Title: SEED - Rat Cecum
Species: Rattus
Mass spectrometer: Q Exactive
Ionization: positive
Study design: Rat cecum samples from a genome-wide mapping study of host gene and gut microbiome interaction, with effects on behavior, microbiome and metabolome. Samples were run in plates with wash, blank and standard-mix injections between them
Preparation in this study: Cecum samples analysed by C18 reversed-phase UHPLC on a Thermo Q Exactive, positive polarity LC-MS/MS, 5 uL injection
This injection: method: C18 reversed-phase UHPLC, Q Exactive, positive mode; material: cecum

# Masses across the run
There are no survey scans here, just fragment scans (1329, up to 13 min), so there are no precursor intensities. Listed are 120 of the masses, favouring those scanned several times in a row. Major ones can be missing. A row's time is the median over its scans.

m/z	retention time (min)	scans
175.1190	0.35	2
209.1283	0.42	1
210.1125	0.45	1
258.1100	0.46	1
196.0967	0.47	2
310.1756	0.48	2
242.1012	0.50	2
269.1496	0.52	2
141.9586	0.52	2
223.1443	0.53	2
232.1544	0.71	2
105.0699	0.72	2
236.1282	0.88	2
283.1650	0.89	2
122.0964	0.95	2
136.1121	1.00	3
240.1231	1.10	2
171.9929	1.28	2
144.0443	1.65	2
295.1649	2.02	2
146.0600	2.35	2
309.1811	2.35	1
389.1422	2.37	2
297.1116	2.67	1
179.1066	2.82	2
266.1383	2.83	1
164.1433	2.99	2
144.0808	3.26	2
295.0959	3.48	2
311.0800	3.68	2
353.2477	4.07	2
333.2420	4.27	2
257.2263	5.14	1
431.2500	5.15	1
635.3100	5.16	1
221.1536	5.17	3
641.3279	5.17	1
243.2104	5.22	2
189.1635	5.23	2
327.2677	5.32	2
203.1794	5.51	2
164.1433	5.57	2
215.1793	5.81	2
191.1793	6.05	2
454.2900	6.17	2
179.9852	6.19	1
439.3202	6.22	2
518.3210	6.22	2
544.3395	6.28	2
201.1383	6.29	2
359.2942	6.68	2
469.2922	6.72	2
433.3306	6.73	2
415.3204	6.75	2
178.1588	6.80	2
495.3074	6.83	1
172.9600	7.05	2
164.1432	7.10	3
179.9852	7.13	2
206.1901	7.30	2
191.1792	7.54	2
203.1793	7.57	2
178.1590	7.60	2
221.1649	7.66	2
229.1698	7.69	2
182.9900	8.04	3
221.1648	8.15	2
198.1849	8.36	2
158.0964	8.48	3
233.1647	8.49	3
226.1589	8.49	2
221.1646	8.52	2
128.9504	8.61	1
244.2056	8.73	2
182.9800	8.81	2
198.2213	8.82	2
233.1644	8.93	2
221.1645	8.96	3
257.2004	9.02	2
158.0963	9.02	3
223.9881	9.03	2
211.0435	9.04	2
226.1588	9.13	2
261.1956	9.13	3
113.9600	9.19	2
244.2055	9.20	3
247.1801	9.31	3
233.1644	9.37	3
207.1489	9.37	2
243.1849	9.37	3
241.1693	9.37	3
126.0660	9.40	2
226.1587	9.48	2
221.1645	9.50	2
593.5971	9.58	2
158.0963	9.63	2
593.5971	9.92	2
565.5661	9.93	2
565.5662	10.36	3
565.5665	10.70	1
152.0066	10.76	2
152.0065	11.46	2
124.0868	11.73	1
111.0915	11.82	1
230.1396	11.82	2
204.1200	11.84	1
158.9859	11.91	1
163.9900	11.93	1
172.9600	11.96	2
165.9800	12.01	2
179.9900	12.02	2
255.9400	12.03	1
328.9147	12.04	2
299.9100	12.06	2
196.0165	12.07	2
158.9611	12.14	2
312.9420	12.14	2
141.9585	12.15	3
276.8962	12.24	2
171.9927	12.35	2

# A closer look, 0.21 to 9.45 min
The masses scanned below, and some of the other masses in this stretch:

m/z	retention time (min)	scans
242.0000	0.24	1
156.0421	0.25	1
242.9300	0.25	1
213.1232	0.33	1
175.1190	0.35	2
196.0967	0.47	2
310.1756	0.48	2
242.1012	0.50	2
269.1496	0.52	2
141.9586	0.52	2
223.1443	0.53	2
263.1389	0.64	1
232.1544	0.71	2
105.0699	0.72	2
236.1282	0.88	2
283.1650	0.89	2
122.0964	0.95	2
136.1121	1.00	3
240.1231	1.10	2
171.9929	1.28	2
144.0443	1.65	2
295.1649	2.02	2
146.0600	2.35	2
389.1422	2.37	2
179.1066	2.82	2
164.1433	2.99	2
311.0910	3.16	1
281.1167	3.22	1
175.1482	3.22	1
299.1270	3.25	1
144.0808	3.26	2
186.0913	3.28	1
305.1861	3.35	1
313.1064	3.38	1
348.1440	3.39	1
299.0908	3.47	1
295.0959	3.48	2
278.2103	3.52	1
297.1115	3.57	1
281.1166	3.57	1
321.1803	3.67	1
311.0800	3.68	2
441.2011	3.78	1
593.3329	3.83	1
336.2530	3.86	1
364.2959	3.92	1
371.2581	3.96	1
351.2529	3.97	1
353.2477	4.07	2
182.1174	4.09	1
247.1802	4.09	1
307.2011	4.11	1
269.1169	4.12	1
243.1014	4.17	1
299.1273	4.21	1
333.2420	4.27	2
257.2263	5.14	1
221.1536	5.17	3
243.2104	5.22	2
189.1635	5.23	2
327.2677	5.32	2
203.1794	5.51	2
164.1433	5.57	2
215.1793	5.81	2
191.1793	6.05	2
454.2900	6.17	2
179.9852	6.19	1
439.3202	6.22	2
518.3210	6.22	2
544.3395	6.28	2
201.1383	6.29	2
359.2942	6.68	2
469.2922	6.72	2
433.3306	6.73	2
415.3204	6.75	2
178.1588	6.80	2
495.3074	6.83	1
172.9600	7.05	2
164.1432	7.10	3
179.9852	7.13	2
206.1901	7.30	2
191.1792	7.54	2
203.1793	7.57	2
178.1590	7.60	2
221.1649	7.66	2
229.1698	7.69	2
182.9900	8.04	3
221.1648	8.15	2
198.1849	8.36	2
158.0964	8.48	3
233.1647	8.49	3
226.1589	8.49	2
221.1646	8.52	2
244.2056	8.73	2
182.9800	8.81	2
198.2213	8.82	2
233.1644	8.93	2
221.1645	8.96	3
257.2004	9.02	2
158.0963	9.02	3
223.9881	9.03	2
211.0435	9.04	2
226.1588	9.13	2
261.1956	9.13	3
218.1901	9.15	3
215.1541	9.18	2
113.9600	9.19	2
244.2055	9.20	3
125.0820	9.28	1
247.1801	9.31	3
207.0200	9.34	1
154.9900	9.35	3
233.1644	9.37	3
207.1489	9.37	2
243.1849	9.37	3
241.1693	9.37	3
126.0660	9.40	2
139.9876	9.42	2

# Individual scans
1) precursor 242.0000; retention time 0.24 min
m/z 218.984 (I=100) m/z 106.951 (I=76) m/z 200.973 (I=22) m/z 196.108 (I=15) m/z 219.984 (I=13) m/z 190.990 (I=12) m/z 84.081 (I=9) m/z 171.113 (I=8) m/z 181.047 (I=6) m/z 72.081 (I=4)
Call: Likely inorganic or metal-containing ion. A better scan would help confirm this. (p = 0.76)

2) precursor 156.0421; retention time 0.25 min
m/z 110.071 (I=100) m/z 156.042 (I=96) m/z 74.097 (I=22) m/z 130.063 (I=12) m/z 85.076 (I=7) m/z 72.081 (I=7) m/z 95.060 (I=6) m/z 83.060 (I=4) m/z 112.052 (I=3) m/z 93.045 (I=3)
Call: Likely inorganic or metal-containing ion. A better scan would help confirm this. (p = 0.78)

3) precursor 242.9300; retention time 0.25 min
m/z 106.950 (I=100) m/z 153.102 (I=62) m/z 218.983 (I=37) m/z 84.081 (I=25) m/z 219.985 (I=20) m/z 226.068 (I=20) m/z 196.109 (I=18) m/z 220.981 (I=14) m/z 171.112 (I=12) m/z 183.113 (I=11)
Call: Unknown.

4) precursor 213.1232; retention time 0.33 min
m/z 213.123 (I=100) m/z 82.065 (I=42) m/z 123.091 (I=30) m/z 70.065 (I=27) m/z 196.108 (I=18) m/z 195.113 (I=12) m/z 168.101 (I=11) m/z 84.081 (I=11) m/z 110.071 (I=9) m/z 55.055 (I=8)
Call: Best ion formula, uncertain: C10H17N2O3+. (p = 0.78).
Peaks:
- 55.055 C4H7+
- 70.065 C4H8N+
- 82.065 C5H8N+
- 84.081 C5H10N+
- 123.091 C7H11N2+
- 168.101 C9H14NO2+
- 195.113 C10H15N2O2+
- 213.123 C10H17N2O3+ (precursor)

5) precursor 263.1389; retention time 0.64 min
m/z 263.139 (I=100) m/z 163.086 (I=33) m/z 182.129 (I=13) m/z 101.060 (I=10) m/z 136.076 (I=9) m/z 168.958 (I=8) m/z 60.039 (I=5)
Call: Composition C14H19N2O3+; not identified further. (p = 0.97).
Peaks:
- 101.060 C5H9O2+
- 136.076 C8H10NO+
- 163.086 C9H11N2O+
- 263.139 C14H19N2O3+ (precursor)

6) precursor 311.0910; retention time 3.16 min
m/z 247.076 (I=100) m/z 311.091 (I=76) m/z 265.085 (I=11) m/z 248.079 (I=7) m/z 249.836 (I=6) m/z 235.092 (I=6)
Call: Composition C18H15O5+; not identified further. (p = 0.99).
Peaks:
- 247.076 C17H11O2+
- 265.085 C17H13O3+
- 311.091 C18H15O5+ (precursor)

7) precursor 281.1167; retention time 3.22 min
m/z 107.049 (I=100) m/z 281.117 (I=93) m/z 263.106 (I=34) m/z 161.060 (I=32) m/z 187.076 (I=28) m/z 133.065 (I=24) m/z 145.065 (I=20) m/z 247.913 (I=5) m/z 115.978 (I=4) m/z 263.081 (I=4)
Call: Composition C18H17O3+; not identified further. (p = 1.00).
Peaks:
- 107.049 C7H7O+
- 133.065 C9H9O+
- 145.065 C10H9O+
- 161.060 C10H9O2+
- 187.076 C12H11O2+
- 263.106 C18H15O2+
- 281.117 C18H17O3+ (precursor)

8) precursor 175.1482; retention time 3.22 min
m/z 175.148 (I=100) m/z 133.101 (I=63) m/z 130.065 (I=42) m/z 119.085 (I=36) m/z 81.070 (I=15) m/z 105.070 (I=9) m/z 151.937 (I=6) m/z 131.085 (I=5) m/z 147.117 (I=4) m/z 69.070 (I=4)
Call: Composition C13H19+; not identified further. (p = 0.98).
Peaks:
- 69.070 C5H9+
- 81.070 C6H9+
- 105.070 C8H9+
- 119.085 C9H11+
- 131.085 C10H11+
- 133.101 C10H13+
- 147.117 C11H15+
- 175.148 C13H19+ (precursor)

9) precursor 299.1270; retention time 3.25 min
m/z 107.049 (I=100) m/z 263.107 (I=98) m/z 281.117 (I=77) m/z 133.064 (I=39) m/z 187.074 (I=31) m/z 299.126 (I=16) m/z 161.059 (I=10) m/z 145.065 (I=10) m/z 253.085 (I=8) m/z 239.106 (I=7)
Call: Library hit: Enterolactone; C18H18O4; [M+H]+; c1(CC2COC(=O)C2Cc2cccc(O)c2)cccc(O)c1.
Peaks:
- 107.049 C7H7O+ (piece *Cc1cccc(O)c1)
- 133.064 C9H9O+
- 145.065 C10H9O+
- 161.059 C10H9O2+
- 187.074 C12H11O2+
- 239.106 C16H15O2+
- 263.107 C18H15O2+
- 281.117 C18H17O3+
- 299.126 C18H19O4+ (precursor)

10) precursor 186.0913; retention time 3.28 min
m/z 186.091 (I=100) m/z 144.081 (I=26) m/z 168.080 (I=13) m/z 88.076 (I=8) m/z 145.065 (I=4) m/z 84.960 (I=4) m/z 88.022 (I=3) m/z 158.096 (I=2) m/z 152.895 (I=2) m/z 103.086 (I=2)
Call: C12H12NO+; most likely C12H11NO as [M+H]+. No structure assigned. (p = 0.88).
Structure candidates for C12H11NO [M+H]+, most likely first:
- N-acetyl-2-naphthylamine, CC(=O)Nc1ccc2ccccc2c1, p=0.06
- N-naphthalen-1-ylacetamide, CC(=O)Nc1cccc2ccccc12, p=0.05
- none of these, p=0.89
Peaks:
- 144.081 C10H10N+
- 145.065 C10H9O+
- 158.096 C11H12N+
- 168.080 C12H10N+
- 186.091 C12H12NO+ (precursor)

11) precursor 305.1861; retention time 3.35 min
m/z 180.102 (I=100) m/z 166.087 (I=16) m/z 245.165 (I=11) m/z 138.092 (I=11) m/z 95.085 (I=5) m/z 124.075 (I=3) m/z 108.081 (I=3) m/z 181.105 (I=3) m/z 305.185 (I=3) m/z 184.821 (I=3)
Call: Composition C17H25N2O3+; not identified further. (p = 0.98).
Peaks:
- 95.085 C7H11+
- 138.092 C8H12NO+
- 166.087 C9H12NO2+
- 180.102 C10H14NO2+
- 245.165 C15H21N2O+
- 305.185 C17H25N2O3+ (precursor)

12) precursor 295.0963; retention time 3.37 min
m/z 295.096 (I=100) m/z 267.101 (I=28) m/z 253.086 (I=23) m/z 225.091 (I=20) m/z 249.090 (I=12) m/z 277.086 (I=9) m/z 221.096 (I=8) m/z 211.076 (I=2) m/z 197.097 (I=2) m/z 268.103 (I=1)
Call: Composition C18H15O4+; not identified further. (p = 1.00).
Peaks:
- 197.097 C14H13O+
- 211.076 C14H11O2+
- 221.096 C16H13O+
- 225.091 C15H13O2+
- 249.090 C17H13O2+
- 253.086 C16H13O3+
- 267.101 C17H15O3+
- 277.086 C18H13O3+
- 295.096 C18H15O4+ (precursor)

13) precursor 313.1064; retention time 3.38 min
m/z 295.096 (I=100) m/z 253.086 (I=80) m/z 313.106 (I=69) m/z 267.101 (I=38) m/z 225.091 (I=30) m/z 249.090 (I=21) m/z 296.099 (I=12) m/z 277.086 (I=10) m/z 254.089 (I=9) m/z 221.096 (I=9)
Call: C18H17O5+; most likely C18H16O5 as [M+H]+. No structure assigned. (p = 0.90).
Peaks:
- 221.096 C16H13O+
- 225.091 C15H13O2+
- 249.090 C17H13O2+
- 253.086 C16H13O3+
- 267.101 C17H15O3+
- 277.086 C18H13O3+
- 295.096 C18H15O4+
- 313.106 C18H17O5+ (precursor)

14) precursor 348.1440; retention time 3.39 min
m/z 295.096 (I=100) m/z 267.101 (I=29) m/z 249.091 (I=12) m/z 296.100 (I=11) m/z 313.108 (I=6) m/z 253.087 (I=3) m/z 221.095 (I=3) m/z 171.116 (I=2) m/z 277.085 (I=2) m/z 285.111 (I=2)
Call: Composition C18H22NO6+; not identified further. (p = 0.99).
Peaks:
- 249.091 C17H13O2+
- 267.101 C17H15O3+
- 295.096 C18H15O4+
- 313.108 C18H17O5+

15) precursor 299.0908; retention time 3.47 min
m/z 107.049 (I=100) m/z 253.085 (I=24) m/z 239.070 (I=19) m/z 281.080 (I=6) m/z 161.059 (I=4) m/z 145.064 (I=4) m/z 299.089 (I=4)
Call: Composition C17H15O5+; not identified further. (p = 1.00).
Peaks:
- 107.049 C7H7O+
- 145.064 C10H9O+
- 161.059 C10H9O2+
- 239.070 C15H11O3+
- 253.085 C16H13O3+
- 281.080 C17H13O4+
- 299.089 C17H15O5+ (precursor)

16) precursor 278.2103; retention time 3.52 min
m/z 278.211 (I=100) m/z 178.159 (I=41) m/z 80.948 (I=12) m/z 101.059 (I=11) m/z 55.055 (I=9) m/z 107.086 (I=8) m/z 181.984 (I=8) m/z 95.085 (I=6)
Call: Composition C17H28NO2+; not identified further. (p = 1.00).
Peaks:
- 55.055 C4H7+
- 95.085 C7H11+
- 101.059 C5H9O2+
- 107.086 C8H11+
- 178.159 C12H20N+
- 278.211 C17H28NO2+ (precursor)

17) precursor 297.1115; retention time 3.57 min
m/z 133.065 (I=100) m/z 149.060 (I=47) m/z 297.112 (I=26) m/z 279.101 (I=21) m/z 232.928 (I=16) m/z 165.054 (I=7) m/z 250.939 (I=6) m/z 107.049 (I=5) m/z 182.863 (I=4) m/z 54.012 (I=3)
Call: Composition C18H17O4+; not identified further. (p = 1.00).
Peaks:
- 107.049 C7H7O+
- 133.065 C9H9O+
- 149.060 C9H9O2+
- 165.054 C9H9O3+
- 279.101 C18H15O3+
- 297.112 C18H17O4+ (precursor)

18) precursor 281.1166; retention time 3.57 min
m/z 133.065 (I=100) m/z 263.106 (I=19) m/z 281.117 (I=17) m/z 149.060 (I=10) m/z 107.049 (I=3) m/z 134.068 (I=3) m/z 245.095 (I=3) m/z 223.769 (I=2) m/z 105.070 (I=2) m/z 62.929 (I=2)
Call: Composition C18H17O3+; not identified further. (p = 0.98). Class: Furanoid lignans.
Peaks:
- 133.065 C9H9O+
- 149.060 C9H9O2+
- 263.106 C18H15O2+
- 281.117 C18H17O3+ (precursor)

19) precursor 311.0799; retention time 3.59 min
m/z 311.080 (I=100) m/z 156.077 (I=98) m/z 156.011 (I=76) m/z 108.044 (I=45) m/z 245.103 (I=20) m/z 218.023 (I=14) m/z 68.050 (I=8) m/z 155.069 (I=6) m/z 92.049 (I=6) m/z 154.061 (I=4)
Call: Sulfadimethoxine, C12H14N4O4S, [M+H]+, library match (level 2). SMILES COc1cc(NS(=O)(=O)c2ccc(N)cc2)nc(OC)n1 Alternative with the same formula: Sulfadoxine (COc1ncnc(NS(=O)(=O)c2ccc(N)cc2)c1OC).
Peaks:
- 92.049 C6H6N+
- 108.044 C6H6NO+
- 154.061 C6H8N3O2+
- 156.011 C6H6NO2S+
- 156.077 C6H10N3O2+
- 218.023 C6H8N3O4S+
- 245.103 C12H13N4O2+
- 311.080 C12H15N4O4S+ (precursor)

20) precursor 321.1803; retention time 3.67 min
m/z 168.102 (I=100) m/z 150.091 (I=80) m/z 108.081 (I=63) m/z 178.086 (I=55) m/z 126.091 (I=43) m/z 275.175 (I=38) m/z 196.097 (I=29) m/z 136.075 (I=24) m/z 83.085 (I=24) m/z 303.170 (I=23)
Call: C17H25N2O4+; most likely C17H24N2O4 as [M+H]+. No structure assigned. (p = 0.92).
Peaks:
- 83.085 C6H11+
- 108.081 C7H10N+
- 126.091 C7H12NO+
- 136.075 C8H10NO+
- 150.091 C9H12NO+
- 168.102 C9H14NO2+
- 178.086 C10H12NO2+
- 196.097 C10H14NO3+
- 275.175 C16H23N2O2+
- 303.170 C17H23N2O3+

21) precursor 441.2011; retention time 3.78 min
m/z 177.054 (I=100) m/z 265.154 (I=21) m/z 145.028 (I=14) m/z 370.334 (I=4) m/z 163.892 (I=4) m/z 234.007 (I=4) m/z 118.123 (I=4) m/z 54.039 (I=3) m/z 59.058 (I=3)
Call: C24H28N2O6, seen as [M+H]+; assigned to Diferuloyl putrescine, COc1cc(C=CC(=O)NCCCCNC(=O)C=Cc2ccc(O)c(OC)c2)ccc1O. (p = 0.92).
Structure candidates for C24H28N2O6 [M+H]+, most likely first:
- Diferuloyl putrescine, COc1cc(C=CC(=O)NCCCCNC(=O)C=Cc2ccc(O)c(OC)c2)ccc1O, p=0.92
- none of these, p=0.08
Peaks:
- 145.028 C9H5O2+
- 177.054 C10H9O3+ feruloyl acylium
- 265.154 C14H21N2O3+ (piece *NCCCCNC(=O)C=Cc1ccc(O)c(OC)c1)

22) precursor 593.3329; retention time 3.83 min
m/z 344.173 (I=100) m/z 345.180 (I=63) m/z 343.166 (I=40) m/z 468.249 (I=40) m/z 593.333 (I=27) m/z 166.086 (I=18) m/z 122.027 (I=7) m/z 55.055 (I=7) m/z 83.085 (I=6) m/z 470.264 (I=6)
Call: C33H45N4O6+; most likely C33H44N4O6 as [M+H]+. No structure assigned. (p = 0.95).
Structure candidates for C33H44N4O6 [M+H]+, most likely first:
- Urobilinogen, CCC1=C(C)C(Cc2[nH]c(Cc3[nH]c(CC4NC(=O)C(C)=C4CC)c(C)c3CCC(=O)O)c(CCC(=O)O)c2C)NC1=O, p=0.49
- CCC=C(C)C(CC1=NC(=Cc2[nH]c(CC3NC(=O)C(C)=C3CC)c(C)c2CCC(=O)O)C(CCC(=O)O)=C1C)NC=O, p=0.04
- none of these, p=0.47
Peaks:
- 55.055 C4H7+
- 83.085 C6H11+
- 166.086 C9H12NO2+
- 343.166 C19H23N2O4+
- 344.173 C19H24N2O4+•
- 345.180 C19H25N2O4+
- 468.249 C26H34N3O5+
- 470.264 C26H36N3O5+
- 593.333 C33H45N4O6+ (precursor)

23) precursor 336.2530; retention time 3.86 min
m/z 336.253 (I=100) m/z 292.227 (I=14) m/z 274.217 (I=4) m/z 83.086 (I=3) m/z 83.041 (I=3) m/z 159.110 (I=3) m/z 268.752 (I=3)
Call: Composition C20H34NO3+; not identified further. (p = 0.98).
Peaks:
- 83.086 C6H11+
- 274.217 C18H28NO+
- 292.227 C18H30NO2+
- 336.253 C20H34NO3+ (precursor)

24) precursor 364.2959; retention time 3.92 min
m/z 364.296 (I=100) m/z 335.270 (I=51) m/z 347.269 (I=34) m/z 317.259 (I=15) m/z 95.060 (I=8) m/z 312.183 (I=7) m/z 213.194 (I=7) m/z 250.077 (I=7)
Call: Composition C21H38N3O2+; not identified further. (p = 0.99).
Peaks:
- 95.060 C5H7N2+
- 317.259 C20H33N2O+
- 335.270 C20H35N2O2+
- 347.269 C21H35N2O2+
- 364.296 C21H38N3O2+ (precursor)

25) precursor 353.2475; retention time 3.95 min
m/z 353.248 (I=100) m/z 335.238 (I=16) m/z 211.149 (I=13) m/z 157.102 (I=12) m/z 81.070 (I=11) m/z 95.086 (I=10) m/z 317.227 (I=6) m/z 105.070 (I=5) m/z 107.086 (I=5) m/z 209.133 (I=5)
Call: Composition C24H33O2+; not identified further. (p = 0.99). Class: Steroids and steroid derivatives.
Peaks:
- 81.070 C6H9+
- 95.086 C7H11+
- 105.070 C8H9+
- 107.086 C8H11+
- 157.102 C12H13+
- 209.133 C16H17+
- 211.149 C16H19+
- 317.227 C24H29+
- 335.238 C24H31O+
- 353.248 C24H33O2+ (precursor)

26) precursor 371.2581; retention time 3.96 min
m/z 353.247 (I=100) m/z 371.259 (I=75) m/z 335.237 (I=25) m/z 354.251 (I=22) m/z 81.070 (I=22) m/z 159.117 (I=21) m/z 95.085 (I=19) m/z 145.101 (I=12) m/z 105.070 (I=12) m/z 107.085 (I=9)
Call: Composition C24H35O3+; not identified further. (p = 1.00). Class: Steroids and steroid derivatives.
Peaks:
- 81.070 C6H9+
- 95.085 C7H11+
- 105.070 C8H9+
- 107.085 C8H11+
- 145.101 C11H13+
- 159.117 C12H15+
- 335.237 C24H31O+
- 353.247 C24H33O2+
- 371.259 C24H35O3+ (precursor)

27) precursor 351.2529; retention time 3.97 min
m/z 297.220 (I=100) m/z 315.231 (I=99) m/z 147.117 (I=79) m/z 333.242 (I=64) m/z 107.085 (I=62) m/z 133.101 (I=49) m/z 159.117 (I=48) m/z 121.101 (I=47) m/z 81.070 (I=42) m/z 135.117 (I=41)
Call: Level 3: related to the [M+H-H2O]+ ion of aphidicolin, CC1(CO)C(O)CCC2(C)C1CCC1CC3CC12CCC3(O)CO, with +CH2O (+30.0106 Da). That gives C21H35O4+. The formula is firmer than the structure.
Peaks:
- 81.070 C6H9+
- 107.085 C8H11+
- 121.101 C9H13+
- 133.101 C10H13+
- 135.117 C10H15+
- 147.117 C11H15+
- 159.117 C12H15+
- 297.220 C21H29O+
- 315.231 C21H31O2+
- 333.242 C21H33O3+

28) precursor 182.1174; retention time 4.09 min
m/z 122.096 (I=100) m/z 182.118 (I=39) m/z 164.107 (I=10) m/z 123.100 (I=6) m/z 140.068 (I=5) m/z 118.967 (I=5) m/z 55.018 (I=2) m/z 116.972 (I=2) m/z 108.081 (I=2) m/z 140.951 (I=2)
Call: C10H16NO2+; most likely C10H15NO2 as [M+H]+. No structure assigned. (p = 0.99).
Peaks:
- 122.096 C8H12N+
- 164.107 C10H14NO+
- 182.118 C10H16NO2+ (precursor)

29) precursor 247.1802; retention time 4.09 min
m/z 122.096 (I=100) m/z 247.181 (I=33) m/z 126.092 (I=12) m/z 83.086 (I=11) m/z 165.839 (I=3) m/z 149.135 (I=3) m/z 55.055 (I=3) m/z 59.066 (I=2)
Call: Composition C15H23N2O+; not identified further. (p = 0.98).
Peaks:
- 83.086 C6H11+
- 122.096 C8H12N+
- 126.092 C7H12NO+
- 247.181 C15H23N2O+ (precursor)

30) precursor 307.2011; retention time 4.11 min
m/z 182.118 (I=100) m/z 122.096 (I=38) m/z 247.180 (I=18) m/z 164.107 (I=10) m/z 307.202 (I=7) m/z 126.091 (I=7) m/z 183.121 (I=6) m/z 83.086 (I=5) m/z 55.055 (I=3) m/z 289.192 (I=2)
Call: Best ion formula, uncertain: C17H27N2O3+. (p = 0.51).
Peaks:
- 83.086 C6H11+
- 122.096 C8H12N+
- 126.091 C7H12NO+
- 164.107 C10H14NO+
- 182.118 C10H16NO2+
- 247.180 C15H23N2O+
- 307.202 C17H27N2O3+ (precursor)

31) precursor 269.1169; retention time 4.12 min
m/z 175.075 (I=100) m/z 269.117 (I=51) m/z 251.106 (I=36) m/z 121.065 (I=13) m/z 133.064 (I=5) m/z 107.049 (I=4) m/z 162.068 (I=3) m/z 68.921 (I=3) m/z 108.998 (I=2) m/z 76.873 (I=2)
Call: Composition C17H17O3+; not identified further. (p = 1.00).
Structure candidates, most likely first:
- Diphenolic acid, CC(CCC(=O)O)(c1ccc(O)cc1)c1ccc(O)cc1 as [M+H-H2O]+, p=0.29
- CC(=O)C(=Cc1ccc(O)cc1)Cc1ccc(O)cc1 as [M+H]+, p=0.06
- none of these, p=0.65
Peaks:
- 121.065 C8H9O+
- 133.064 C9H9O+
- 175.075 C11H11O2+
- 251.106 C17H15O2+
- 269.117 C17H17O3+ (precursor)

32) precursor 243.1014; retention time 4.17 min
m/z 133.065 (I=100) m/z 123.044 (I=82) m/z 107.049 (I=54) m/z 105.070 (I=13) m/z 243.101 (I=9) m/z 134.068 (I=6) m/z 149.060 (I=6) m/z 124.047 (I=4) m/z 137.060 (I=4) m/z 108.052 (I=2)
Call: [M+H]+ of Equol (C15H14O3); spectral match. Oc1ccc(C2COc3cc(O)ccc3C2)cc1.
Peaks:
- 105.070 C8H9+
- 107.049 C7H7O+ hydroxybenzyl
- 123.044 C7H7O2+
- 133.065 C9H9O+
- 137.060 C8H9O2+
- 149.060 C9H9O2+ (piece *C1COc2cc(O)ccc2C1)
- 243.101 C15H15O3+ (precursor)

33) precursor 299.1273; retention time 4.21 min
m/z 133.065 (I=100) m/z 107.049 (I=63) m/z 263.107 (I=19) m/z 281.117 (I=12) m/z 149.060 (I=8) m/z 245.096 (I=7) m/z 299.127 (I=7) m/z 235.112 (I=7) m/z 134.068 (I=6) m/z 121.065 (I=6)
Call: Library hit: Enterolactone; C18H18O4; [M+H]+; O=C1OCC(Cc2cccc(O)c2)C1Cc1cccc(O)c1.
Peaks:
- 107.049 C7H7O+ (piece *Cc1cccc(O)c1)
- 121.065 C8H9O+
- 133.065 C9H9O+
- 149.060 C9H9O2+
- 235.112 C17H15O+
- 245.096 C18H13O+
- 263.107 C18H15O2+
- 281.117 C18H17O3+
- 299.127 C18H19O4+ (precursor)

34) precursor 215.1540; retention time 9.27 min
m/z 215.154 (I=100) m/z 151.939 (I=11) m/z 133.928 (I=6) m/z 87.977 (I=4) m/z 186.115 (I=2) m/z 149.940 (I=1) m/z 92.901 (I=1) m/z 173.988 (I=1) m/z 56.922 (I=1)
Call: Likely inorganic or metal-containing ion. (p = 0.80)

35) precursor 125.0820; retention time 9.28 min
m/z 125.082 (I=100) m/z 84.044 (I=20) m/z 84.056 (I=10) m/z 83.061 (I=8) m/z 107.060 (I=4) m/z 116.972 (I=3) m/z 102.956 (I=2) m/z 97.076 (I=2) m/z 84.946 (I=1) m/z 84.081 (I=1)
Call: Best ion formula, uncertain: C5H9N4+.

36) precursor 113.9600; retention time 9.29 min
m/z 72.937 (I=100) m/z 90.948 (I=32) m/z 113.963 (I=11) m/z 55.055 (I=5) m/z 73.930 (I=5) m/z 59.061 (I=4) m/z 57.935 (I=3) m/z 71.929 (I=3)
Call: Likely inorganic or metal-containing ion. (p = 0.80)

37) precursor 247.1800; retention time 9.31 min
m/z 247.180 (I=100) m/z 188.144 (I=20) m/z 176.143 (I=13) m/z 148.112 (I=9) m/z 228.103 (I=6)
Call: C15H23N2O+; most likely C15H22N2O as [M+H]+. No structure assigned. (p = 0.86).
Structure candidates, most likely first:
- N-[(1-propyl-3,4-dihydro-2H-quinolin-2-yl)methyl]acetamide, CCCN1c2ccccc2CCC1CNC(C)=O as [M+H]+, p=0.06
- Oxymatrine, O=C1CCCC2C3CCC[N+]4([O-])CCCC(CN12)C34 as [M+H-H2O]+, p=0.04
- none of these, p=0.90
Peaks:
- 148.112 C10H14N+
- 176.143 C12H18N+
- 188.144 C13H18N+
- 247.180 C15H23N2O+ (precursor)

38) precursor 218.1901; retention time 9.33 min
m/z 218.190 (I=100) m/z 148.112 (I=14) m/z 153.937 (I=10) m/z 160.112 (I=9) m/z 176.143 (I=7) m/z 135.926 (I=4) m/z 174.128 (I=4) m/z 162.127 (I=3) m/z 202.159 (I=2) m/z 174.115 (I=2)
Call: Best ion formula, uncertain: C15H24N+. (p = 0.63).
Structure candidates for C15H23N [M+H]+, most likely first:
- 3,5,5,8,8-pentamethyl-6,7-dihydronaphthalen-2-amine, Cc1cc2c(cc1N)C(C)(C)CCC2(C)C, p=0.21
- Myrmicarin 217, CCCc1c(CC)c2n3c1CCC3CCC2, p=0.15
- none of these, p=0.64
Peaks:
- 148.112 C10H14N+
- 160.112 C11H14N+
- 162.127 C11H16N+
- 174.128 C12H16N+
- 176.143 C12H18N+
- 202.159 C14H20N+
- 218.190 C15H24N+ (precursor)

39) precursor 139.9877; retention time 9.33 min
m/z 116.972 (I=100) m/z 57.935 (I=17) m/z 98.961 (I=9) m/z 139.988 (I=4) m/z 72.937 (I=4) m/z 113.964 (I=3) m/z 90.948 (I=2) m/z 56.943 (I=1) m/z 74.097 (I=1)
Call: Likely inorganic or metal-containing ion. A better scan would help confirm this. (p = 0.78)

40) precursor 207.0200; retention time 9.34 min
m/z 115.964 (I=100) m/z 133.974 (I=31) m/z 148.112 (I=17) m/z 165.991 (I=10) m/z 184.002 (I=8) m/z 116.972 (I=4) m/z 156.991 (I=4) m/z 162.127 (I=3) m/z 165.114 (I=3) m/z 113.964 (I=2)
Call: Likely inorganic or metal-containing ion. A better scan would help confirm this. (p = 0.78)

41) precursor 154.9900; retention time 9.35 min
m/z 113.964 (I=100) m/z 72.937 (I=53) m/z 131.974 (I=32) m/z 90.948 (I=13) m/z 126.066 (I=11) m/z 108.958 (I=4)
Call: Likely inorganic or metal-containing ion. (p = 0.80)

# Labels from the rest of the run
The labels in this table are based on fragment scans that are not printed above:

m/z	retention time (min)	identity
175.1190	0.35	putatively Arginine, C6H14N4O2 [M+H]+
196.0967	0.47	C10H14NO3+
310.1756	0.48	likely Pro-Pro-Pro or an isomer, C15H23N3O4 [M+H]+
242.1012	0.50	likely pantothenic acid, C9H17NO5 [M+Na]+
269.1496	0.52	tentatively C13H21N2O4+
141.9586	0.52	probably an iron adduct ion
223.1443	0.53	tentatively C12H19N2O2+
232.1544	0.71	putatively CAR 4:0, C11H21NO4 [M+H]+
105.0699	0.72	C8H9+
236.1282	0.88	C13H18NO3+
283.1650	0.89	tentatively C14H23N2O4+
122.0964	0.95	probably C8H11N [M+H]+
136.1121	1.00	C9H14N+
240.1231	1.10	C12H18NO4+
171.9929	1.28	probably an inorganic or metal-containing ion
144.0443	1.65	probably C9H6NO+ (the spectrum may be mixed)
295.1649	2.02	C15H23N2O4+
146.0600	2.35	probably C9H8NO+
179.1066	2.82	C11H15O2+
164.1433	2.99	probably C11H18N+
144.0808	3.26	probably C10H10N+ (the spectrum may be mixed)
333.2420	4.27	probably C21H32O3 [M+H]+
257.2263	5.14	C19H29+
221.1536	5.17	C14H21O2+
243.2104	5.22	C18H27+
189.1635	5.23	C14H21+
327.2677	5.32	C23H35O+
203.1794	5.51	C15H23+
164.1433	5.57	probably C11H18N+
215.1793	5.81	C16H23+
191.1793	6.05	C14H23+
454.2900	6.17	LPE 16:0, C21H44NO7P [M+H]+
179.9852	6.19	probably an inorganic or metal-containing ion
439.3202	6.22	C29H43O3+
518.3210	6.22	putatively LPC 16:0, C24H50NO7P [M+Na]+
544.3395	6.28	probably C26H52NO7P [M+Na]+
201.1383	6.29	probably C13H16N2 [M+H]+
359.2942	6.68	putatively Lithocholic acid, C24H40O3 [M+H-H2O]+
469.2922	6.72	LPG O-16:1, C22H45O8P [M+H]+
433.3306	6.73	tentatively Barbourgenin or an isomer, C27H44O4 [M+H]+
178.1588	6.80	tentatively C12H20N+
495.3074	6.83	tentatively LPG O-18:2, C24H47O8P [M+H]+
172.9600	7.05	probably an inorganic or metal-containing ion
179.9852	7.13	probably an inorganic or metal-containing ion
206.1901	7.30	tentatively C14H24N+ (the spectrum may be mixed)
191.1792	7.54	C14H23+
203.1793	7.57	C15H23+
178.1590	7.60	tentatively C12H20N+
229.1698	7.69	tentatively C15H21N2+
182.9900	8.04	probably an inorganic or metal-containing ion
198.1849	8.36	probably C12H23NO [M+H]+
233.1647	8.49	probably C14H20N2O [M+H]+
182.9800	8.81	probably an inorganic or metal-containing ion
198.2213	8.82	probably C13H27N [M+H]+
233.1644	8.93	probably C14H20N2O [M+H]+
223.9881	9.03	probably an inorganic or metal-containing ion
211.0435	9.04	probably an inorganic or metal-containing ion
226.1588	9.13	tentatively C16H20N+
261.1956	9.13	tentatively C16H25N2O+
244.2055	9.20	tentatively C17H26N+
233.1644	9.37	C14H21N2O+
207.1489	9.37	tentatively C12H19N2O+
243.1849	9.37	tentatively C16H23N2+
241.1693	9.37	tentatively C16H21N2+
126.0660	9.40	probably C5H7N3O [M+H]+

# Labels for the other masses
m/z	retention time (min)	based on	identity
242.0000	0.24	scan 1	probably an inorganic or metal-containing ion
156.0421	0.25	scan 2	probably an inorganic or metal-containing ion
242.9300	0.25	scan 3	not assigned
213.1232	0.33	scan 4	tentatively C10H17N2O3+
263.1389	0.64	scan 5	C14H19N2O3+
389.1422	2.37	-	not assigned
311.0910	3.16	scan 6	C18H15O5+
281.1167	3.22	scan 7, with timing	probably [M+H-H2O]+ of the molecule that gives 299.1270 (putatively Enterolactone)
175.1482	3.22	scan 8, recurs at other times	C13H19+ (perhaps background, or a peak's tail)
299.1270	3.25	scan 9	putatively Enterolactone, C18H18O4 [M+H]+
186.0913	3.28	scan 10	probably C12H11NO [M+H]+
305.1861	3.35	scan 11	C17H25N2O3+
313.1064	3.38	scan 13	probably C18H16O5 [M+H]+
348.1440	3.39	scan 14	C18H22NO6+
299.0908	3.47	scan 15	C17H15O5+
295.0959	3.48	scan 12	C18H15O4+
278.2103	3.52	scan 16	C17H28NO2+
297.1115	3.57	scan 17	C18H17O4+
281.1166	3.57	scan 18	C18H17O3+
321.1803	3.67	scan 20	probably C17H24N2O4 [M+H]+
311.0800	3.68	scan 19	putatively Sulfadimethoxine or an isomer, C12H14N4O4S [M+H]+, often an added standard
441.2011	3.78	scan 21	Diferuloyl putrescine, C24H28N2O6 [M+H]+
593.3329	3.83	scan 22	probably C33H44N4O6 [M+H]+
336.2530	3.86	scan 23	C20H34NO3+
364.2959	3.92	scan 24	C21H38N3O2+
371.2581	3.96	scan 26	C24H35O3+
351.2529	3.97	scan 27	C21H35O4+
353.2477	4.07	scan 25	C24H33O2+
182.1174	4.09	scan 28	probably C10H15NO2 [M+H]+
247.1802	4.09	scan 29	C15H23N2O+
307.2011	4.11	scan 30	tentatively C17H27N2O3+
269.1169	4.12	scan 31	C17H17O3+
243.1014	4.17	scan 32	putatively Equol, C15H14O3 [M+H]+
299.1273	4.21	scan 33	putatively Enterolactone, C18H18O4 [M+H]+
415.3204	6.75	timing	probably [M+H-H2O]+ of the molecule that gives 433.3306 (tentatively Barbourgenin or an isomer)
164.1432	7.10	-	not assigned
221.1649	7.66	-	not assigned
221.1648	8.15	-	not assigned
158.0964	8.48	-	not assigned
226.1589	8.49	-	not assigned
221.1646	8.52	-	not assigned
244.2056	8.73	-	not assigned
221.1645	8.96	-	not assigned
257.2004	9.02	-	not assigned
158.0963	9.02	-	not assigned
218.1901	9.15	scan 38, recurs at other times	tentatively C15H24N+ (perhaps background, or a peak's tail)
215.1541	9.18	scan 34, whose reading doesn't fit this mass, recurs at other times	not assigned (perhaps background, or a peak's tail)
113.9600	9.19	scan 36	probably an inorganic or metal-containing ion
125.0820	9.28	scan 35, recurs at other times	tentatively C5H9N4+ (perhaps background, or a peak's tail)
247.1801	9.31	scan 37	probably C15H22N2O [M+H]+
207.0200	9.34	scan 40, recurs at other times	probably an inorganic or metal-containing ion (perhaps background, or a peak's tail)
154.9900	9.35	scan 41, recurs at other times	probably an inorganic or metal-containing ion (perhaps background, or a peak's tail)
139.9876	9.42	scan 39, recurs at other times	probably an inorganic or metal-containing ion (perhaps background, or a peak's tail)

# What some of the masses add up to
- At 3.25 min, 2 masses probably come from one molecule, putatively Enterolactone (C18H18O4): 299.1270 [M+H]+ and 281.1167 [M+H-H2O]+.
- At 6.73 min, 2 masses probably come from one molecule, tentatively Barbourgenin or an isomer (C27H44O4): 433.3306 [M+H]+ and 415.3204 [M+H-H2O]+.